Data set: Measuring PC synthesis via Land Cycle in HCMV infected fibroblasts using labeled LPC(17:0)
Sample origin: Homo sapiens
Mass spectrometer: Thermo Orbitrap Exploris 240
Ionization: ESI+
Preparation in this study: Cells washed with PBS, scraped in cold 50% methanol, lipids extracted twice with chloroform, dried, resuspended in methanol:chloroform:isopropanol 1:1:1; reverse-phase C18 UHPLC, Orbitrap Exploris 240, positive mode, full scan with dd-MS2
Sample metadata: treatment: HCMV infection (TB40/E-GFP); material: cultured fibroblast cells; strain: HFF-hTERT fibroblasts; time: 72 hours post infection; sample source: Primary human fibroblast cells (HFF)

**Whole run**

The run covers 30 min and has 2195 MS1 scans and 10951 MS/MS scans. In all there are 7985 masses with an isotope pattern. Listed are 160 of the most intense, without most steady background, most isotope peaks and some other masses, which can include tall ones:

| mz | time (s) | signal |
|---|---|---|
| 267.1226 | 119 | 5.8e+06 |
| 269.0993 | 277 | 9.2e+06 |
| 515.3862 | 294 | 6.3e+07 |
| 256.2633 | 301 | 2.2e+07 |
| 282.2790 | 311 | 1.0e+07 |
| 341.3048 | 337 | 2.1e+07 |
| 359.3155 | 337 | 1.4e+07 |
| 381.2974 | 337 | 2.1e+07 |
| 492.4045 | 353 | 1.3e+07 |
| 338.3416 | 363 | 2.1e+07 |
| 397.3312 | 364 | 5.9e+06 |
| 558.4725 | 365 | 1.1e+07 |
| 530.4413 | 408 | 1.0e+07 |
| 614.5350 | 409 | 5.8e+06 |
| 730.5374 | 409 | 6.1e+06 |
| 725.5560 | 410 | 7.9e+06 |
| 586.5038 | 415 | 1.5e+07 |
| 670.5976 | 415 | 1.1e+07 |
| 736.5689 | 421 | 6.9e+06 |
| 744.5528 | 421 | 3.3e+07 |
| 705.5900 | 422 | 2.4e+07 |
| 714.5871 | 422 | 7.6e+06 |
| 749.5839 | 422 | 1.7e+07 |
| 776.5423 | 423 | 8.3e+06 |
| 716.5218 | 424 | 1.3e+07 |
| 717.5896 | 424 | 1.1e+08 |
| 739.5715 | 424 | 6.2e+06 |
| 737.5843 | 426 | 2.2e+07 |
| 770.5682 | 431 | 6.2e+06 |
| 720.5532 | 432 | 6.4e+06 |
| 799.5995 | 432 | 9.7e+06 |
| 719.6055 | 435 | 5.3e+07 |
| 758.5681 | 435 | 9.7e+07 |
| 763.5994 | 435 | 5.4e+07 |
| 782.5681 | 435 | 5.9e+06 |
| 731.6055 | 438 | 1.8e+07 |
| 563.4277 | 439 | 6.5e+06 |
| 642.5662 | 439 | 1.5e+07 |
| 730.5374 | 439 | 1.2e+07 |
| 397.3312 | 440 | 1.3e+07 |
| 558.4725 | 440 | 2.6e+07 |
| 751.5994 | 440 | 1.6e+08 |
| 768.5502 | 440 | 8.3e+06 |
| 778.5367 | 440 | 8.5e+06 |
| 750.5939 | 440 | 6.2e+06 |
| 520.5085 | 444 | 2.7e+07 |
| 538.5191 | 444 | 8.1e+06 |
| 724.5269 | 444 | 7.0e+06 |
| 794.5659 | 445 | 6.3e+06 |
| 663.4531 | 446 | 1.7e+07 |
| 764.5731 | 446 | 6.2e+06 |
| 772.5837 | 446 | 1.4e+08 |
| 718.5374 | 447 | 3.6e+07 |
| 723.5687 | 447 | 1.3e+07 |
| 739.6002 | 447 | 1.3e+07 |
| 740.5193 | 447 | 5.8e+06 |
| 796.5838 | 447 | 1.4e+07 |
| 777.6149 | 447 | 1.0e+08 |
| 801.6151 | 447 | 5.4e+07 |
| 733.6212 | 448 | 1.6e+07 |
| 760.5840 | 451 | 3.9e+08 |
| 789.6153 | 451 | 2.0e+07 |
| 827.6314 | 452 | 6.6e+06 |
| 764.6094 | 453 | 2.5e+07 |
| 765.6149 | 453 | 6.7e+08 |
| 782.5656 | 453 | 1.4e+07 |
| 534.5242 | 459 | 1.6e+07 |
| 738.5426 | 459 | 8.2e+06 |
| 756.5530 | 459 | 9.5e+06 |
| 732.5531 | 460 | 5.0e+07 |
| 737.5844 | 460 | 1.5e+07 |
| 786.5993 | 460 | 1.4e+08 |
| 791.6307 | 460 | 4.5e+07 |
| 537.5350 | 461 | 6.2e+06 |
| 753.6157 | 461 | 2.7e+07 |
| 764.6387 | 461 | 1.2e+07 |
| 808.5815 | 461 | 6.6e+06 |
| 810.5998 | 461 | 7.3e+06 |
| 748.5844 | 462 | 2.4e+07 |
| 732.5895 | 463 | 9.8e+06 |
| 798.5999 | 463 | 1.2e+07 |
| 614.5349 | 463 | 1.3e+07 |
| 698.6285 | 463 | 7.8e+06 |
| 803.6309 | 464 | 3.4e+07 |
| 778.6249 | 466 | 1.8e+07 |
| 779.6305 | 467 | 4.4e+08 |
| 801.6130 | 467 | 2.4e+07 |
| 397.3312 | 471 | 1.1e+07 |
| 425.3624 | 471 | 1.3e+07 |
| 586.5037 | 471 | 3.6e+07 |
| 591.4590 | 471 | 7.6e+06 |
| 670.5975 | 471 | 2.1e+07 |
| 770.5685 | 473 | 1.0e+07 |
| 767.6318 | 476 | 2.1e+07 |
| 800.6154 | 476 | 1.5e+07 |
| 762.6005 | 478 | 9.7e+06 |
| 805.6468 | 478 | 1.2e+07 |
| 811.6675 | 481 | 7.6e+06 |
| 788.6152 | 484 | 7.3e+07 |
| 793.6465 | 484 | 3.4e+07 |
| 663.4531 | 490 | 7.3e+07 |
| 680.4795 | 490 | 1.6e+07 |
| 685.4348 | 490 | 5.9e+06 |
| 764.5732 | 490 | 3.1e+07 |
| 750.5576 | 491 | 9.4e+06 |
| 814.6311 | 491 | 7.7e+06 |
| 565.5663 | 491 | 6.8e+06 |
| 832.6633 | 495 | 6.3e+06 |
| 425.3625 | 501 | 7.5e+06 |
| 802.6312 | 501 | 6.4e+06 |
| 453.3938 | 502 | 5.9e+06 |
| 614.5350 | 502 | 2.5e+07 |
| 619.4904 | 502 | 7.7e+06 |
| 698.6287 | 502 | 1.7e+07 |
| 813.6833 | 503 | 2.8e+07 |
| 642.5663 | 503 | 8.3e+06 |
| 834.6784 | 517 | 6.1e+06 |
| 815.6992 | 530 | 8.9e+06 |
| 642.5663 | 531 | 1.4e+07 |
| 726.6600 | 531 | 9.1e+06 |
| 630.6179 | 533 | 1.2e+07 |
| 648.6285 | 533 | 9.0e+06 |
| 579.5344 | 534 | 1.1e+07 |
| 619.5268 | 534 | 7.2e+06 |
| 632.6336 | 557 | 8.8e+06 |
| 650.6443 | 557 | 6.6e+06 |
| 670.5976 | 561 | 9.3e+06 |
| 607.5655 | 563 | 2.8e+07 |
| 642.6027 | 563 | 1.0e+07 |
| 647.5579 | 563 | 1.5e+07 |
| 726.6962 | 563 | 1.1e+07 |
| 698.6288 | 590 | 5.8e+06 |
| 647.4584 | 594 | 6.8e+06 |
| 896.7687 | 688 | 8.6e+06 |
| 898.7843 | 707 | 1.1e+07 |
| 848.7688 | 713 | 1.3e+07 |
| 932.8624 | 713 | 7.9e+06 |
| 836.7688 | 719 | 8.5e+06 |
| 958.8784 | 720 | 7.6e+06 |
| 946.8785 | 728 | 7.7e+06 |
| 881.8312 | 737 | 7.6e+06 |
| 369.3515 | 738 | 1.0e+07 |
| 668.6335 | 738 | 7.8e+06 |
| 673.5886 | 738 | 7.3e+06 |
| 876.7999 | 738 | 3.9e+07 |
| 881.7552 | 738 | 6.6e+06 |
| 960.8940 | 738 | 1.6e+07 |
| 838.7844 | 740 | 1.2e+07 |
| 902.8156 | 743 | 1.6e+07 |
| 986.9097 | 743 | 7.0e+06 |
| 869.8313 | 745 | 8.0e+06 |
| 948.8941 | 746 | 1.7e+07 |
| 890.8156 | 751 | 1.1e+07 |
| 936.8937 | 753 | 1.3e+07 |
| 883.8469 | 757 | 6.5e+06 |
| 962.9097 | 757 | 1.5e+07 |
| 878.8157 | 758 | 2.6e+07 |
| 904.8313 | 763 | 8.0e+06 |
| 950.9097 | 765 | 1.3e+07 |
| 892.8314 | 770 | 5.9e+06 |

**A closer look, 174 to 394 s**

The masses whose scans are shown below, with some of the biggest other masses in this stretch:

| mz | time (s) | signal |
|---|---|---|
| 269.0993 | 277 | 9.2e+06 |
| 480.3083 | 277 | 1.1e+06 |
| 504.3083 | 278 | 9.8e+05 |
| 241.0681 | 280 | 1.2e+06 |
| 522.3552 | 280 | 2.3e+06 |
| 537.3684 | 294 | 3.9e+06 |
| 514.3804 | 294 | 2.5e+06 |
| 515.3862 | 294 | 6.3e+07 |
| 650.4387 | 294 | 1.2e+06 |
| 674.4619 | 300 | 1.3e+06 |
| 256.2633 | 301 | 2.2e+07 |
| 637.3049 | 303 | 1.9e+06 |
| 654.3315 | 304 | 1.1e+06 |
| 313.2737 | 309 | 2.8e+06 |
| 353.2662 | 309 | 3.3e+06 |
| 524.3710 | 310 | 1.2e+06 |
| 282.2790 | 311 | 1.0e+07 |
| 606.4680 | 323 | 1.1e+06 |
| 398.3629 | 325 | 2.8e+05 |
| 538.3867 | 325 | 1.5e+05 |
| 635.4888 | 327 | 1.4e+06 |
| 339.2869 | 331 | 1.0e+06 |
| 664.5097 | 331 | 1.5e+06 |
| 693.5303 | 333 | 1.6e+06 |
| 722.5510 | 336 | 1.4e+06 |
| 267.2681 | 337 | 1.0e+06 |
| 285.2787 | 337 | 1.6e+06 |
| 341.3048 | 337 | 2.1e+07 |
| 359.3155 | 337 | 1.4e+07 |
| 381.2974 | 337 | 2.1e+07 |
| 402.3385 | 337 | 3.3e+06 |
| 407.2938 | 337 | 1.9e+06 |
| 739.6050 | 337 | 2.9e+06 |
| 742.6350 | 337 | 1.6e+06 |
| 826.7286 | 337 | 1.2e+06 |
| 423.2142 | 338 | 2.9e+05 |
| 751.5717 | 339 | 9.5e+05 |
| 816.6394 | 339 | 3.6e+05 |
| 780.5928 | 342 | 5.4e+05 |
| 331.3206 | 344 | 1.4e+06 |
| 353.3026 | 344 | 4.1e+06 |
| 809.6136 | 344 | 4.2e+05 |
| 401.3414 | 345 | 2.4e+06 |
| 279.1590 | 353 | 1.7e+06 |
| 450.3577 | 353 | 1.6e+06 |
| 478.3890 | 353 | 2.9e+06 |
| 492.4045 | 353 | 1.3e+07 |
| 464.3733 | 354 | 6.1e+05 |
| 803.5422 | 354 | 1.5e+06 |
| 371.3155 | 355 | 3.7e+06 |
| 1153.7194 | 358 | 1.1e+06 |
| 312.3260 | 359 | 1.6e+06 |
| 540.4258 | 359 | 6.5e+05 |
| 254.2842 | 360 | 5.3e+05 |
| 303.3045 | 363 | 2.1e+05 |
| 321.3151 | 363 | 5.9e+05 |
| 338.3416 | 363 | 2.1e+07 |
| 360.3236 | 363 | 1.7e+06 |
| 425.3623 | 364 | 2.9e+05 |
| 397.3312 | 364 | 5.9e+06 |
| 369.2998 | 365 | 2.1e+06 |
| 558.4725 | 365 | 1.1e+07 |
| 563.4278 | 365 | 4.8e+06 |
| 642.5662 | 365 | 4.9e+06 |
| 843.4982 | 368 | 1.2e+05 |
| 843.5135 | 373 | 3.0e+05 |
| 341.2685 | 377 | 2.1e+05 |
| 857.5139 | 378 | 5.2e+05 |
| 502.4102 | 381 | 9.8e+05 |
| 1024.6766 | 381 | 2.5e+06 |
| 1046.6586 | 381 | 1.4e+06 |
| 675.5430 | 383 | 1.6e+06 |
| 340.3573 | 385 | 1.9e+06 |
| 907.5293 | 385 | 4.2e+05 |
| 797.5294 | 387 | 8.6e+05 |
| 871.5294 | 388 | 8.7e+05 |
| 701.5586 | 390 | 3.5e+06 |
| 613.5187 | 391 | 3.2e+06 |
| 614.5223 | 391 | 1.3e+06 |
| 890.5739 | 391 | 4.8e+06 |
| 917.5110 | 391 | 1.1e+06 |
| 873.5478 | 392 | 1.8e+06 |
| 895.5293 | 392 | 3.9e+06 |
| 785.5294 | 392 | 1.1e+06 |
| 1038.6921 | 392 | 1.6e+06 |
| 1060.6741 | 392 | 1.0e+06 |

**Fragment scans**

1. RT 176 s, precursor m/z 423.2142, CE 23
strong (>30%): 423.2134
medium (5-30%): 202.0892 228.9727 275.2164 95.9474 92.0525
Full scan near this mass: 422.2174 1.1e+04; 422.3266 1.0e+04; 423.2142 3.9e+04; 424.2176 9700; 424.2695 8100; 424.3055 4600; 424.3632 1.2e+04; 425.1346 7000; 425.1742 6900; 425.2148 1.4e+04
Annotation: Best ion formula, uncertain: C24H32NaO5+. Another ion of the same compound would help confirm this.

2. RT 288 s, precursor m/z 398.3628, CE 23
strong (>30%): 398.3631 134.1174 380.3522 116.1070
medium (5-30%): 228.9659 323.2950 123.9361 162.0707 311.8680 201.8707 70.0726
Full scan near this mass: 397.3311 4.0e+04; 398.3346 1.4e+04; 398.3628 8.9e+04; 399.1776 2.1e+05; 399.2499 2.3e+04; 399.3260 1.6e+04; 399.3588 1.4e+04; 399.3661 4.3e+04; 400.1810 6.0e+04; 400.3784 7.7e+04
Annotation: A weak lead: FA 18:1 amide of diisopropanolamine, C24H47NO3, [M+H]+. (p = 0.61).
Peaks: 398.3631 precursor; 380.3522 C24H46NO2+ loss of H2O; 323.2950 C21H39O2+ loss of C3H9NO; 134.1174 C6H16NO2+; 116.1070 C6H14NO+

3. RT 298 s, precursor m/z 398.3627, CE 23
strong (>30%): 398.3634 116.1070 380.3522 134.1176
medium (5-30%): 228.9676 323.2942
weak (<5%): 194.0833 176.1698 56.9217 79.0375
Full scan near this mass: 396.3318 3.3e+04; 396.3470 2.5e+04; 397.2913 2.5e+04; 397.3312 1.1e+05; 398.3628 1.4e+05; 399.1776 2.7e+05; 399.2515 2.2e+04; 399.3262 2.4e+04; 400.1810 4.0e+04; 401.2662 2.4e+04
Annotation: A weak lead: FA 18:1 amide of diisopropanolamine, C24H47NO3, [M+H]+. (p = 0.61).
Peaks: 398.3634 precursor; 380.3522 C24H46NO2+ loss of H2O; 323.2942 C21H39O2+ loss of C3H9NO; 134.1176 C6H16NO2+; 116.1070 C6H14NO+

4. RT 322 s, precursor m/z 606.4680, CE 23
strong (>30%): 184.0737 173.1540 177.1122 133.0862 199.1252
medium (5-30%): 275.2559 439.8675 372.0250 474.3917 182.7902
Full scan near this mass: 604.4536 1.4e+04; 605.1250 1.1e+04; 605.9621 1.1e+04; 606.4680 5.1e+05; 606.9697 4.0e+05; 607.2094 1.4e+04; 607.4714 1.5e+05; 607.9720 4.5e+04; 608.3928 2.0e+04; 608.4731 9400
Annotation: Likely multiply charged ion. Another ion of the same compound would help confirm this. (p = 0.90)

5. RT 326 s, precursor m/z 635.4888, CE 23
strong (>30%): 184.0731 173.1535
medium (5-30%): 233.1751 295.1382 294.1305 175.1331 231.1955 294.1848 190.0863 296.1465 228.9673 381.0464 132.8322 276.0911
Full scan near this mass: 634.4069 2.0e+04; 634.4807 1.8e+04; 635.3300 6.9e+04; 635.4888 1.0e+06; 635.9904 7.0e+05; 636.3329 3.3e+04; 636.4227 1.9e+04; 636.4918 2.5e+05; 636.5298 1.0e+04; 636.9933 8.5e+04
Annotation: Likely multiply charged ion. Another ion of the same compound would help confirm this. (p = 0.90)

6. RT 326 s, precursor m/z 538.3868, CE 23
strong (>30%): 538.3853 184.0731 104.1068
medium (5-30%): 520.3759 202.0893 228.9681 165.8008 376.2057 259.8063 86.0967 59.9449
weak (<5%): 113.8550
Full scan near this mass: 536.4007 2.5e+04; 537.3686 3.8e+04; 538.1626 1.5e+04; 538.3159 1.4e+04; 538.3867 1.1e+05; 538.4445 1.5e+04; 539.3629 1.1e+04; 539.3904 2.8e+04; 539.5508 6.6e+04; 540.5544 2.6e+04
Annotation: Lipid: LPC 19:0 (C27H56NO7P, [M+H]+). Branching and the place of the chain on the backbone are not determined.
Peaks: 538.3853 precursor; 520.3759 C27H55NO6P+ loss of H2O; 184.0731 C5H15NO4P+; 104.1068 C5H14NO+; 86.0967 C5H12N+

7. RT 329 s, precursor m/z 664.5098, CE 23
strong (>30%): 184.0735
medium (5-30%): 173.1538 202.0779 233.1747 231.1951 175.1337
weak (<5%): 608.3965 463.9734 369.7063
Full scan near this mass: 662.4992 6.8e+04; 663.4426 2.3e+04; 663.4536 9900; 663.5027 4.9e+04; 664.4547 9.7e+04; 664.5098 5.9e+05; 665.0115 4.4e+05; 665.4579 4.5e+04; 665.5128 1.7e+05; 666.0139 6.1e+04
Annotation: Likely multiply charged ion. Another ion of the same compound would help confirm this. (p = 0.90)

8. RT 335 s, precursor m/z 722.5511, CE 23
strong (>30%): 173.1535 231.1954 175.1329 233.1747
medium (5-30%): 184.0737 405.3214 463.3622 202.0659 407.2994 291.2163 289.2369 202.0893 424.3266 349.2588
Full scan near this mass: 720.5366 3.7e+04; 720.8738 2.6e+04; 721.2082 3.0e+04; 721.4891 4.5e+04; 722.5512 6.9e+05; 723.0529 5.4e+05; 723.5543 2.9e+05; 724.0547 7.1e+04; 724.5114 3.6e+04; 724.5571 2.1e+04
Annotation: Likely multiply charged ion. Another ion of the same compound would help confirm this. (p = 0.90)

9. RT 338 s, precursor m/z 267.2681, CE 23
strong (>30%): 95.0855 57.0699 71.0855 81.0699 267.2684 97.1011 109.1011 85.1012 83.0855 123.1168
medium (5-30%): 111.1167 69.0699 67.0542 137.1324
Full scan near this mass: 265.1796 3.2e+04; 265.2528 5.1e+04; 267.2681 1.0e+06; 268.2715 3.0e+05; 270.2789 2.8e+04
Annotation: The ion is C18H35O+. (p = 1.00). Class: Fatty Acyls.
Peaks: 267.2684 precursor; 137.1324 C10H17+; 123.1168 C9H15+; 111.1167 C8H15+; 109.1011 C8H13+; 97.1011 C7H13+; 95.0855 C7H11+; 85.1012 C6H13+; 83.0855 C6H11+; 81.0699 C6H9+; 71.0855 C5H11+; 69.0699 C5H9+; 67.0542 C5H7+; 57.0699 C4H9+

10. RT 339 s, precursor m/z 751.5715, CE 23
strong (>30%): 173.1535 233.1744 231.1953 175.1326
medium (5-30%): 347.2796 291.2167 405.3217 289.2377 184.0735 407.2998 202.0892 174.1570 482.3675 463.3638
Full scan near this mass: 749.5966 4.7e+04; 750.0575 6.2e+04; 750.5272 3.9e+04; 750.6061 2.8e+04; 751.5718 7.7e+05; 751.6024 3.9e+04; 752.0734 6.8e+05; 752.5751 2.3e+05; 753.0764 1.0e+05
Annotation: Likely multiply charged ion. Another ion of the same compound would help confirm this. (p = 0.90)

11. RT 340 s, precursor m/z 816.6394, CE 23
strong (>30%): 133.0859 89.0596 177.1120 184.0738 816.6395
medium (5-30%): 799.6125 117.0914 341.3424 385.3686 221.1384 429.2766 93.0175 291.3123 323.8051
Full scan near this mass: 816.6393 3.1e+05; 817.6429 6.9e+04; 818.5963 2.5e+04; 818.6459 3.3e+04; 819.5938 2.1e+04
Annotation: Precursor loses NH3 to 799.6125. Formula: undetermined. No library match.

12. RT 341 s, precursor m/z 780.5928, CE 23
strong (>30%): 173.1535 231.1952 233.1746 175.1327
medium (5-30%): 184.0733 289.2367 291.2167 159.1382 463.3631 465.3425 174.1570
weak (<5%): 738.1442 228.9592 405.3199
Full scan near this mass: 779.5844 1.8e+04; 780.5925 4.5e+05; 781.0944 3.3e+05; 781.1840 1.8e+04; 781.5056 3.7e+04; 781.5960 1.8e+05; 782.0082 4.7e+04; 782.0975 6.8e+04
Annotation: Formula: undetermined. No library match.

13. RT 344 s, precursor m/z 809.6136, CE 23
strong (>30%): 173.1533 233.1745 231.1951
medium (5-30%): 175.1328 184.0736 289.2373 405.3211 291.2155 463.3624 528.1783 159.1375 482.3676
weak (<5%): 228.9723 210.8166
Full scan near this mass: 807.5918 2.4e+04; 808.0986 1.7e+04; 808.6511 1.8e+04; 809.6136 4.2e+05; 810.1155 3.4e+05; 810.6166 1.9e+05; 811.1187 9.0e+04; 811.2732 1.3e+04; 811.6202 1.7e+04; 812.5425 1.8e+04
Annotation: Formula: undetermined. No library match.

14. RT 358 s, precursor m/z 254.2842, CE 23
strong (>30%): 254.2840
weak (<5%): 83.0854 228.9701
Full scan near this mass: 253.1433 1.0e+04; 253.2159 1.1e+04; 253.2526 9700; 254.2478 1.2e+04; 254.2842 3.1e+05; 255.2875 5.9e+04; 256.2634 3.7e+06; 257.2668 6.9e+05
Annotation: Best ion formula, uncertain: C17H36N+. A better scan would help confirm this. (p = 0.69).
Peaks: 254.2840 precursor; 83.0854 C6H11+

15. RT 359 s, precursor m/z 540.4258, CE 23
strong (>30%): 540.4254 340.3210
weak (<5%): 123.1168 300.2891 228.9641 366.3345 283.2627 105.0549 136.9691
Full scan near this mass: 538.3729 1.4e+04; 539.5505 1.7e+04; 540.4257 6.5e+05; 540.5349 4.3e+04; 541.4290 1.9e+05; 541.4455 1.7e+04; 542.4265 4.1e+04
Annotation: The ion is C31H58NO6+. (p = 0.99).
Peaks: 540.4254 precursor; 340.3210 C21H42NO2+; 123.1168 C9H15+

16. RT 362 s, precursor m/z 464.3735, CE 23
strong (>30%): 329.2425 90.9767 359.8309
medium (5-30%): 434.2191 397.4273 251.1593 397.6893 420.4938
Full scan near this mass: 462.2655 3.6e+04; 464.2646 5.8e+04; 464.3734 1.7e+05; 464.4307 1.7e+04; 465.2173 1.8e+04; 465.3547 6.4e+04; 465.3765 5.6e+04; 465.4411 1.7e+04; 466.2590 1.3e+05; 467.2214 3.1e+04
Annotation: Best ion formula, uncertain: C28H50NO4+. A better scan would help confirm this. Much of the strong signal is not assigned to this ion.

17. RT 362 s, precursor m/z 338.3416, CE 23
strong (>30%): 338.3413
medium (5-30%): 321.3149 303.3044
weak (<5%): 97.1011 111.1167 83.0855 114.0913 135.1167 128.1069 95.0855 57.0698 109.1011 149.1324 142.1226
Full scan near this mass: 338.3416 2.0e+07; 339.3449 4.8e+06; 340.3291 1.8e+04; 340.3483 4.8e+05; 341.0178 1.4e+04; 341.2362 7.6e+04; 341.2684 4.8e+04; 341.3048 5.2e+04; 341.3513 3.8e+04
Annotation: The ion is C22H44NO+. (p = 1.00). Class: Fatty Acyls.
Peaks: 338.3413 precursor; 321.3149 C22H41O+ loss of NH3; 303.3044 C22H39+ loss of H2O + NH3; 149.1324 C11H17+; 142.1226 C8H16NO+; 135.1167 C10H15+; 128.1069 C7H14NO+; 114.0913 C6H12NO+; 111.1167 C8H15+; 109.1011 C8H13+; 97.1011 C7H13+; 95.0855 C7H11+; 83.0855 C6H11+; 57.0698 C4H9+

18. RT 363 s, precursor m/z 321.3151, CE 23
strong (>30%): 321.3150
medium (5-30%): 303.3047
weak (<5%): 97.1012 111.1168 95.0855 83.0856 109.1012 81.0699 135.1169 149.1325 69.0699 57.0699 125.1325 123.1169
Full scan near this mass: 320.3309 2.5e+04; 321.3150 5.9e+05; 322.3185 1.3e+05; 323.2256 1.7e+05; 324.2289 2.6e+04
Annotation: Elutes with scan 17, whose fragments include this mass, so it may be a piece formed before the scan. Without that clue: The ion is C22H41O+. (p = 1.00). Class: Fatty Acyls.
Peaks: 321.3150 precursor; 303.3047 C22H39+ loss of H2O; 149.1325 C11H17+; 135.1169 C10H15+; 125.1325 C9H17+; 123.1169 C9H15+; 111.1168 C8H15+; 109.1012 C8H13+; 97.1012 C7H13+; 95.0855 C7H11+; 83.0856 C6H11+; 81.0699 C6H9+; 69.0699 C5H9+; 57.0699 C4H9+

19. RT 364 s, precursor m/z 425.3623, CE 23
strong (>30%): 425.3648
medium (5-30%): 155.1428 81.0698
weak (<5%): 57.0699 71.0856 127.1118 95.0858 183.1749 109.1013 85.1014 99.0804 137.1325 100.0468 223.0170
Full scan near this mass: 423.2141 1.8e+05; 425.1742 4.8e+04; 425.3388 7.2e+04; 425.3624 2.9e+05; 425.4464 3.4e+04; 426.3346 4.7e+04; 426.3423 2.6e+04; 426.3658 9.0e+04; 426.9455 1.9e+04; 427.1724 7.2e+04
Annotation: The ion is C26H49O4+. (p = 1.00).
Peaks: 425.3648 precursor; 183.1749 C12H23O+; 155.1428 C10H19O+; 137.1325 C10H17+; 127.1118 C8H15O+; 109.1013 C8H13+; 99.0804 C6H11O+; 95.0858 C7H11+; 85.1014 C6H13+; 81.0698 C6H9+; 71.0856 C5H11+; 57.0699 C4H9+

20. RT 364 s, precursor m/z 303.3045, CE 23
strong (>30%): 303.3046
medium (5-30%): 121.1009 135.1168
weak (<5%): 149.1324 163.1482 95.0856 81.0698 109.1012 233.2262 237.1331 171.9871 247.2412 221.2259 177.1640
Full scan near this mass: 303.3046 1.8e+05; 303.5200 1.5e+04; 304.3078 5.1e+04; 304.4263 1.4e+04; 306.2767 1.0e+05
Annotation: Appears at about the same time as scan 17, whose fragments include this mass, so it may be a piece broken off in the ion source. From this scan alone: The ion is C22H39+. May be an in-source fragment. (p = 1.00).
Peaks: 303.3046 precursor; 247.2412 C18H31+ loss of C4H8; 233.2262 C17H29+ loss of C5H10; 221.2259 C16H29+ loss of C6H10; 177.1640 C13H21+; 163.1482 C12H19+; 149.1324 C11H17+; 135.1168 C10H15+; 121.1009 C9H13+; 109.1012 C8H13+; 95.0856 C7H11+; 81.0698 C6H9+

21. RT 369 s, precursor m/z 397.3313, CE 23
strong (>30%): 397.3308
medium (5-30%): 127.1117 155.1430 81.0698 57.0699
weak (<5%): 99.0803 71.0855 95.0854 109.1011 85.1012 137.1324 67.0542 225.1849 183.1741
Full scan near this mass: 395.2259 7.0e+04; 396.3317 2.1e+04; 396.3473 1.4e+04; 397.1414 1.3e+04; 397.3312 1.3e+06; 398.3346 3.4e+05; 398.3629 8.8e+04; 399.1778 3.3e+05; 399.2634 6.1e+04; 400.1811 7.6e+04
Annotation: The ion is C24H45O4+. (p = 0.99). Class: Fatty Acyls.
Peaks: 397.3308 precursor; 225.1849 C14H25O2+; 183.1741 C12H23O+; 155.1430 C10H19O+; 137.1324 C10H17+; 127.1117 C8H15O+; 109.1011 C8H13+; 99.0803 C6H11O+; 95.0854 C7H11+; 85.1012 C6H13+; 81.0698 C6H9+; 71.0855 C5H11+; 67.0542 C5H7+; 57.0699 C4H9+

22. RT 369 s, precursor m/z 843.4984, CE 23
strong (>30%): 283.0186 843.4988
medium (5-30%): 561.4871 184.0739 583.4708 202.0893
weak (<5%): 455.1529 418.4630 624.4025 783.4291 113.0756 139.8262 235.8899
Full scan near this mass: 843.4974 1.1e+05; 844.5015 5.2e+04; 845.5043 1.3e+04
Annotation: Likely formula C42H77O13P ([M+Na]+, ion C42H77NaO13P+). (p = 0.90). Class: Glycerophospholipids.
Peaks: 843.4988 precursor; 561.4871 C36H65O4+; 283.0186 C6H13NaO9P+

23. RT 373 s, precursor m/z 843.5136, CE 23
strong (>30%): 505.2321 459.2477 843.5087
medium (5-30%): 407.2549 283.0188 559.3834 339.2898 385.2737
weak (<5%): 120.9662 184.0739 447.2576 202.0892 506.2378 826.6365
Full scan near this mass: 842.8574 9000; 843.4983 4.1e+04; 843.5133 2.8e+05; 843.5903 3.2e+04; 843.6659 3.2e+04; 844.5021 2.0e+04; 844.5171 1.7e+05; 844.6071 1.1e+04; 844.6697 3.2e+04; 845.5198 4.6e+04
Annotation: Likely formula C46H77O10P ([M+Na]+, ion C46H77NaO10P+). (p = 0.96). Class: Glycerophospholipids.
Peaks: 843.5087 precursor; 505.2321 C25H39NaO7P+; 459.2477 C21H41NaO7P+; 385.2737 C25H37O3+; 339.2898 C21H39O3+; 283.0188 C6H13NaO9P+

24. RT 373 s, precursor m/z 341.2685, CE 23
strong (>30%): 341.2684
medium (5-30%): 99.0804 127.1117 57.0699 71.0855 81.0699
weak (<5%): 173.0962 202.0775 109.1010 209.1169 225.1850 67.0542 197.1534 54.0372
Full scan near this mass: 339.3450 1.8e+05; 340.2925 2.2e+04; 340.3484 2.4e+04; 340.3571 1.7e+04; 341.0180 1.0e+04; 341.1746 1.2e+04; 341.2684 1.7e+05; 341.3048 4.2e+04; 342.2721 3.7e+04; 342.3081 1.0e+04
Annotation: The ion is C20H37O4+. (p = 0.98).
Peaks: 341.2684 precursor; 173.0962 C12H13O+; 127.1117 C8H15O+; 109.1010 C8H13+; 99.0804 C6H11O+; 81.0699 C6H9+; 71.0855 C5H11+; 57.0699 C4H9+

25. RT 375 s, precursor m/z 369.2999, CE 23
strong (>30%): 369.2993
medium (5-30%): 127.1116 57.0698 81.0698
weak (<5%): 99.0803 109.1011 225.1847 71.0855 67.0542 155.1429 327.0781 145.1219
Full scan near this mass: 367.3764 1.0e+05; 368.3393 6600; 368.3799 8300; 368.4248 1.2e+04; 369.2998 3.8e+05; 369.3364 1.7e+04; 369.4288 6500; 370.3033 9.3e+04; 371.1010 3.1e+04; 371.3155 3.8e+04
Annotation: The ion is C22H41O4+. (p = 1.00). Class: Fatty Acyls. May be an in-source fragment.
Peaks: 369.2993 precursor; 225.1847 C14H25O2+; 127.1116 C8H15O+; 109.1011 C8H13+; 99.0803 C6H11O+; 81.0698 C6H9+; 71.0855 C5H11+; 57.0698 C4H9+

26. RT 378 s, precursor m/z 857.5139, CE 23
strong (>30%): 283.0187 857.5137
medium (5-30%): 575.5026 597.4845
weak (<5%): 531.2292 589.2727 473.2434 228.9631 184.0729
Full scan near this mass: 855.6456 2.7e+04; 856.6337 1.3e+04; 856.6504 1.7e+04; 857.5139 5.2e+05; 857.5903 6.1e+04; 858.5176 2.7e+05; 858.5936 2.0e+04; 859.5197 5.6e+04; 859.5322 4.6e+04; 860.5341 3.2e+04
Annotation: Likely formula C43H79O13P ([M+Na]+, ion C43H79NaO13P+). (p = 0.97). Class: Glycerophospholipids.
Peaks: 857.5137 precursor; 283.0187 C6H13NaO9P+

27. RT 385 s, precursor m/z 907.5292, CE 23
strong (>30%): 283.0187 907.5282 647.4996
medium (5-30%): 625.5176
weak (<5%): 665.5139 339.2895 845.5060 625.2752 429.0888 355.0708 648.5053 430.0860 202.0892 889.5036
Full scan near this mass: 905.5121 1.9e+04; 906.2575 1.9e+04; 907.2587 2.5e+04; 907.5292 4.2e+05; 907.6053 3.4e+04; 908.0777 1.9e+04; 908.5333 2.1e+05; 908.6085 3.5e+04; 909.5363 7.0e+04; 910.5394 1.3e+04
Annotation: Likely formula C47H81O13P ([M+Na]+, ion C47H81NaO13P+). (p = 0.96). Class: Glycerophospholipids.
Peaks: 907.5282 precursor; 665.5139 C43H69O5+; 283.0187 C6H13NaO9P+

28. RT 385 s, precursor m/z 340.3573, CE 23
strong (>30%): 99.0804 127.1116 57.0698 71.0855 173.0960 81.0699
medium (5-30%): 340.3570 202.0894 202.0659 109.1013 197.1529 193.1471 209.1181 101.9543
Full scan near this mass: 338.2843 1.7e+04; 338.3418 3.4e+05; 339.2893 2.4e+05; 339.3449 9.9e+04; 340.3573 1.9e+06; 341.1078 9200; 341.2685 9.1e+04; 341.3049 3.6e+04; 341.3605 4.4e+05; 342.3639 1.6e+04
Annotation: Best ion formula, uncertain: C22H46NO+. (p = 0.85).
Peaks: 340.3570 precursor; 127.1116 C8H15O+; 109.1013 C8H13+; 99.0804 C6H11O+; 81.0699 C6H9+; 71.0855 C5H11+; 57.0698 C4H9+

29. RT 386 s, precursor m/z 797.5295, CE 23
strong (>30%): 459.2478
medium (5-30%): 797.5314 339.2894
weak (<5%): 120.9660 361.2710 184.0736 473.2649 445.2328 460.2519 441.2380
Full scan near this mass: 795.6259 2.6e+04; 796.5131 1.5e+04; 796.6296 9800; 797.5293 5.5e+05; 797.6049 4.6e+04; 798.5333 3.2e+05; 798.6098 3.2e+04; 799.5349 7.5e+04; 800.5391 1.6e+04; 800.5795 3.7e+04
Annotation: Best ion formula, uncertain: C42H79NaO10P+.
Peaks: 797.5314 precursor; 459.2478 C21H41NaO7P+; 339.2894 C21H39O3+

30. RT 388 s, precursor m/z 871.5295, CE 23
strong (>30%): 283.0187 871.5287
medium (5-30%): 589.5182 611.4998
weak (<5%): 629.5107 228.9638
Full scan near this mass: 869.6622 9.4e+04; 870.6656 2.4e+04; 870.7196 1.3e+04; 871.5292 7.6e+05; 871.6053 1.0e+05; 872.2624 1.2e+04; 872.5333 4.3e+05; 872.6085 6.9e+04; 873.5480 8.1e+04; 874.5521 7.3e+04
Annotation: Likely formula C44H81O13P ([M+Na]+, ion C44H81NaO13P+). (p = 0.92).
Peaks: 871.5287 precursor; 283.0187 C6H13NaO9P+

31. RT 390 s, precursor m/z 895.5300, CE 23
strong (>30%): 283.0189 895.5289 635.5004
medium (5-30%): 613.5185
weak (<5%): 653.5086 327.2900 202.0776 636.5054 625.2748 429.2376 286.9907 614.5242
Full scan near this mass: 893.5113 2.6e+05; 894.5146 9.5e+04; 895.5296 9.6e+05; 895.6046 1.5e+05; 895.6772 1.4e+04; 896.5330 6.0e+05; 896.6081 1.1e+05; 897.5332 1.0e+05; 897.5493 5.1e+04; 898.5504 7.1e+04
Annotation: Likely formula C46H81O13P ([M+Na]+, ion C46H81NaO13P+). (p = 0.97). Class: Glycerophospholipids.
Peaks: 895.5289 precursor; 613.5185 C40H69O4+; 283.0189 C6H13NaO9P+

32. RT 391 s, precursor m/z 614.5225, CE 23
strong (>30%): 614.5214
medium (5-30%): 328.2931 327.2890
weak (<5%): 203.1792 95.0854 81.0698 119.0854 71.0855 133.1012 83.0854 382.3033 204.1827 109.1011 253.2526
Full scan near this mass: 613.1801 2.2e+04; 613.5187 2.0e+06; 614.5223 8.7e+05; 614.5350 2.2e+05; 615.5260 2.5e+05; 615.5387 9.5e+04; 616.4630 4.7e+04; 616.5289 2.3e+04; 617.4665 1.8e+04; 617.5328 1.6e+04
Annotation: Best ion formula, uncertain: C40H69O4+. The selected precursor is its M+1 isotope peak. (p = 0.76)

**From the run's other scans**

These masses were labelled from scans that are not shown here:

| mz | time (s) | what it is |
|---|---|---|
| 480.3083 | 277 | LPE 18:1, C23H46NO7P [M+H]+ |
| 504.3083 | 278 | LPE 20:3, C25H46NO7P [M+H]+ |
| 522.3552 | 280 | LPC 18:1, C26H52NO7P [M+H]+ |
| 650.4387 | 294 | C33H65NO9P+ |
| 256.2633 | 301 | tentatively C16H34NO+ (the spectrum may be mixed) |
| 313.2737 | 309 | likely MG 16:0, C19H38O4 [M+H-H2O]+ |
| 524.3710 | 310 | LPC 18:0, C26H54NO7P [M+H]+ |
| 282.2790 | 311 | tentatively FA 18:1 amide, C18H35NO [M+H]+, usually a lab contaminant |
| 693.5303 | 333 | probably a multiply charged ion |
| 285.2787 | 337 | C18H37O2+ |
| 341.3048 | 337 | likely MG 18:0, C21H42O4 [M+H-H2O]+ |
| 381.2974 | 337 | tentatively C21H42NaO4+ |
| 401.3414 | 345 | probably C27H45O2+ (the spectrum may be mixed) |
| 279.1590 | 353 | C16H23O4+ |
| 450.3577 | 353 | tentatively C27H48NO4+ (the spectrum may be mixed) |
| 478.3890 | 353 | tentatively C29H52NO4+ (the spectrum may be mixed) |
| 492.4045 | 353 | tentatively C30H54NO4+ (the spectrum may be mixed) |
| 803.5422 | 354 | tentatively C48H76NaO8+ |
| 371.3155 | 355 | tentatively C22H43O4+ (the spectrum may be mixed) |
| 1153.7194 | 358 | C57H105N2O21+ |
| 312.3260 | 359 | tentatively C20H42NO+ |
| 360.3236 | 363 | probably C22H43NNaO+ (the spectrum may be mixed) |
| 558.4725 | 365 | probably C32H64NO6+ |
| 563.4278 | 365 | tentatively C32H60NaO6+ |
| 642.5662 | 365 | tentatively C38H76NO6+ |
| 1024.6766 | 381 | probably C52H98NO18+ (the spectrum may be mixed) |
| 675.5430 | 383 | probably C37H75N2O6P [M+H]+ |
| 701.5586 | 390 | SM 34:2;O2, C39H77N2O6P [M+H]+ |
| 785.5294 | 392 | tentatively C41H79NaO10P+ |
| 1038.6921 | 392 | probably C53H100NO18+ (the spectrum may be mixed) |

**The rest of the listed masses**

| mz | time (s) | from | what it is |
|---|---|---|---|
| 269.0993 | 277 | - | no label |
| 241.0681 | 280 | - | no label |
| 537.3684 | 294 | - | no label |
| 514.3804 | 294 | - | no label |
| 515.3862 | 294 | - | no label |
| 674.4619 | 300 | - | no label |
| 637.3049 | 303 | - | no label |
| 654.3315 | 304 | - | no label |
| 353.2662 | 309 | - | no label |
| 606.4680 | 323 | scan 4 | probably a multiply charged ion |
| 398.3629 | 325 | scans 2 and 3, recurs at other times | tentatively FA 18:1 amide of diisopropanolamine, C24H47NO3 [M+H]+, usually a lab contaminant (perhaps background, or a peak's tail) |
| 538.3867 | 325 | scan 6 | LPC 19:0, C27H56NO7P [M+H]+ |
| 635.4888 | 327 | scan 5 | probably a multiply charged ion |
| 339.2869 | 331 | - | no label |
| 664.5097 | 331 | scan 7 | probably a multiply charged ion |
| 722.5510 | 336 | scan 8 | probably a multiply charged ion |
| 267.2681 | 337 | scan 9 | C18H35O+ |
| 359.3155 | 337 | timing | probably [M+H]+ of the molecule that gives 381.2974 (tentatively C21H42O4) |
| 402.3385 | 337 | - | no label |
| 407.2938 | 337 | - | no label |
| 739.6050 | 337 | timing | probably [2M+Na]+ of the molecule that gives 341.3048 (likely MG 18:0) |
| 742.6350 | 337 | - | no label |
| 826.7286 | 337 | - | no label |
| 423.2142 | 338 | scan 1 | tentatively C24H32NaO5+ |
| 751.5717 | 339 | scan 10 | probably a multiply charged ion |
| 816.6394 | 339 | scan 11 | no label |
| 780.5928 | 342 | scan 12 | no label |
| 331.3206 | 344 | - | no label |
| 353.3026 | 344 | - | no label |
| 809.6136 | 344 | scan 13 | no label |
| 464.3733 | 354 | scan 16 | tentatively C28H50NO4+ (the spectrum may be mixed) |
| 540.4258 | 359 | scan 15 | C31H58NO6+ |
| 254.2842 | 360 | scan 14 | tentatively C17H36N+ |
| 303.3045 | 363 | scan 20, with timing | C22H39+, probably an in-source fragment of the molecule that gives 338.3416 (C22H44NO+) |
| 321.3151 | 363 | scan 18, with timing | C22H41O+, probably an in-source fragment of the molecule that gives 338.3416 (C22H44NO+) |
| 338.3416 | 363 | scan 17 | C22H44NO+ |
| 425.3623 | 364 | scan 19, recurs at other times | C26H49O4+ (perhaps background, or a peak's tail) |
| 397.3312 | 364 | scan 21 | C24H45O4+ |
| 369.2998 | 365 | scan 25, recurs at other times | C22H41O4+ (perhaps background, or a peak's tail) |
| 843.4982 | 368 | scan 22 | probably C42H77O13P [M+Na]+ |
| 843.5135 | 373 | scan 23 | probably C46H77O10P [M+Na]+ |
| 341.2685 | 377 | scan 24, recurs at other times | C20H37O4+ (perhaps background, or a peak's tail) |
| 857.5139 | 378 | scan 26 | probably C43H79O13P [M+Na]+ |
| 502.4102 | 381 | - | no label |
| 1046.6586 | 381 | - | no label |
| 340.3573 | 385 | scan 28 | tentatively C22H46NO+ |
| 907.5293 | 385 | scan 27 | probably C47H81O13P [M+Na]+ |
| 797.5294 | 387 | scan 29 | tentatively C42H79NaO10P+ |
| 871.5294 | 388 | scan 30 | probably C44H81O13P [M+Na]+ |
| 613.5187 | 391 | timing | probably an in-source fragment of the molecule that gives 895.5293 (C46H81O13P) |
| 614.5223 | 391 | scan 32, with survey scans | probably an isotope peak of 613.5187 |
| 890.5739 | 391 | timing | probably [M+NH4]+ of the molecule that gives 895.5293 (C46H81O13P) |
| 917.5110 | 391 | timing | probably [M+2Na-H]+ of the molecule that gives 895.5293 (C46H81O13P) |
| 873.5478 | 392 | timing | probably [M+H]+ of the molecule that gives 895.5293 (C46H81O13P) |
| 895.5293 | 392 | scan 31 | probably C46H81O13P [M+Na]+ |
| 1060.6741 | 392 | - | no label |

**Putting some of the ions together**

- At 337 s, 2 masses probably come from one molecule, likely MG 18:0 (C21H42O4): 341.3048 [M+H-H2O]+ and 739.6050 [2M+Na]+.
- At 337 s, 2 masses probably come from one molecule, C21H42O4: 381.2974 [M+Na]+ and 359.3155 [M+H]+.
- At 392 s, 5 masses probably come from one molecule, C46H81O13P: 895.5293 [M+Na]+, 873.5478 [M+H]+, 890.5739 [M+NH4]+, 917.5110 [M+2Na-H]+ and 613.5187 fragment.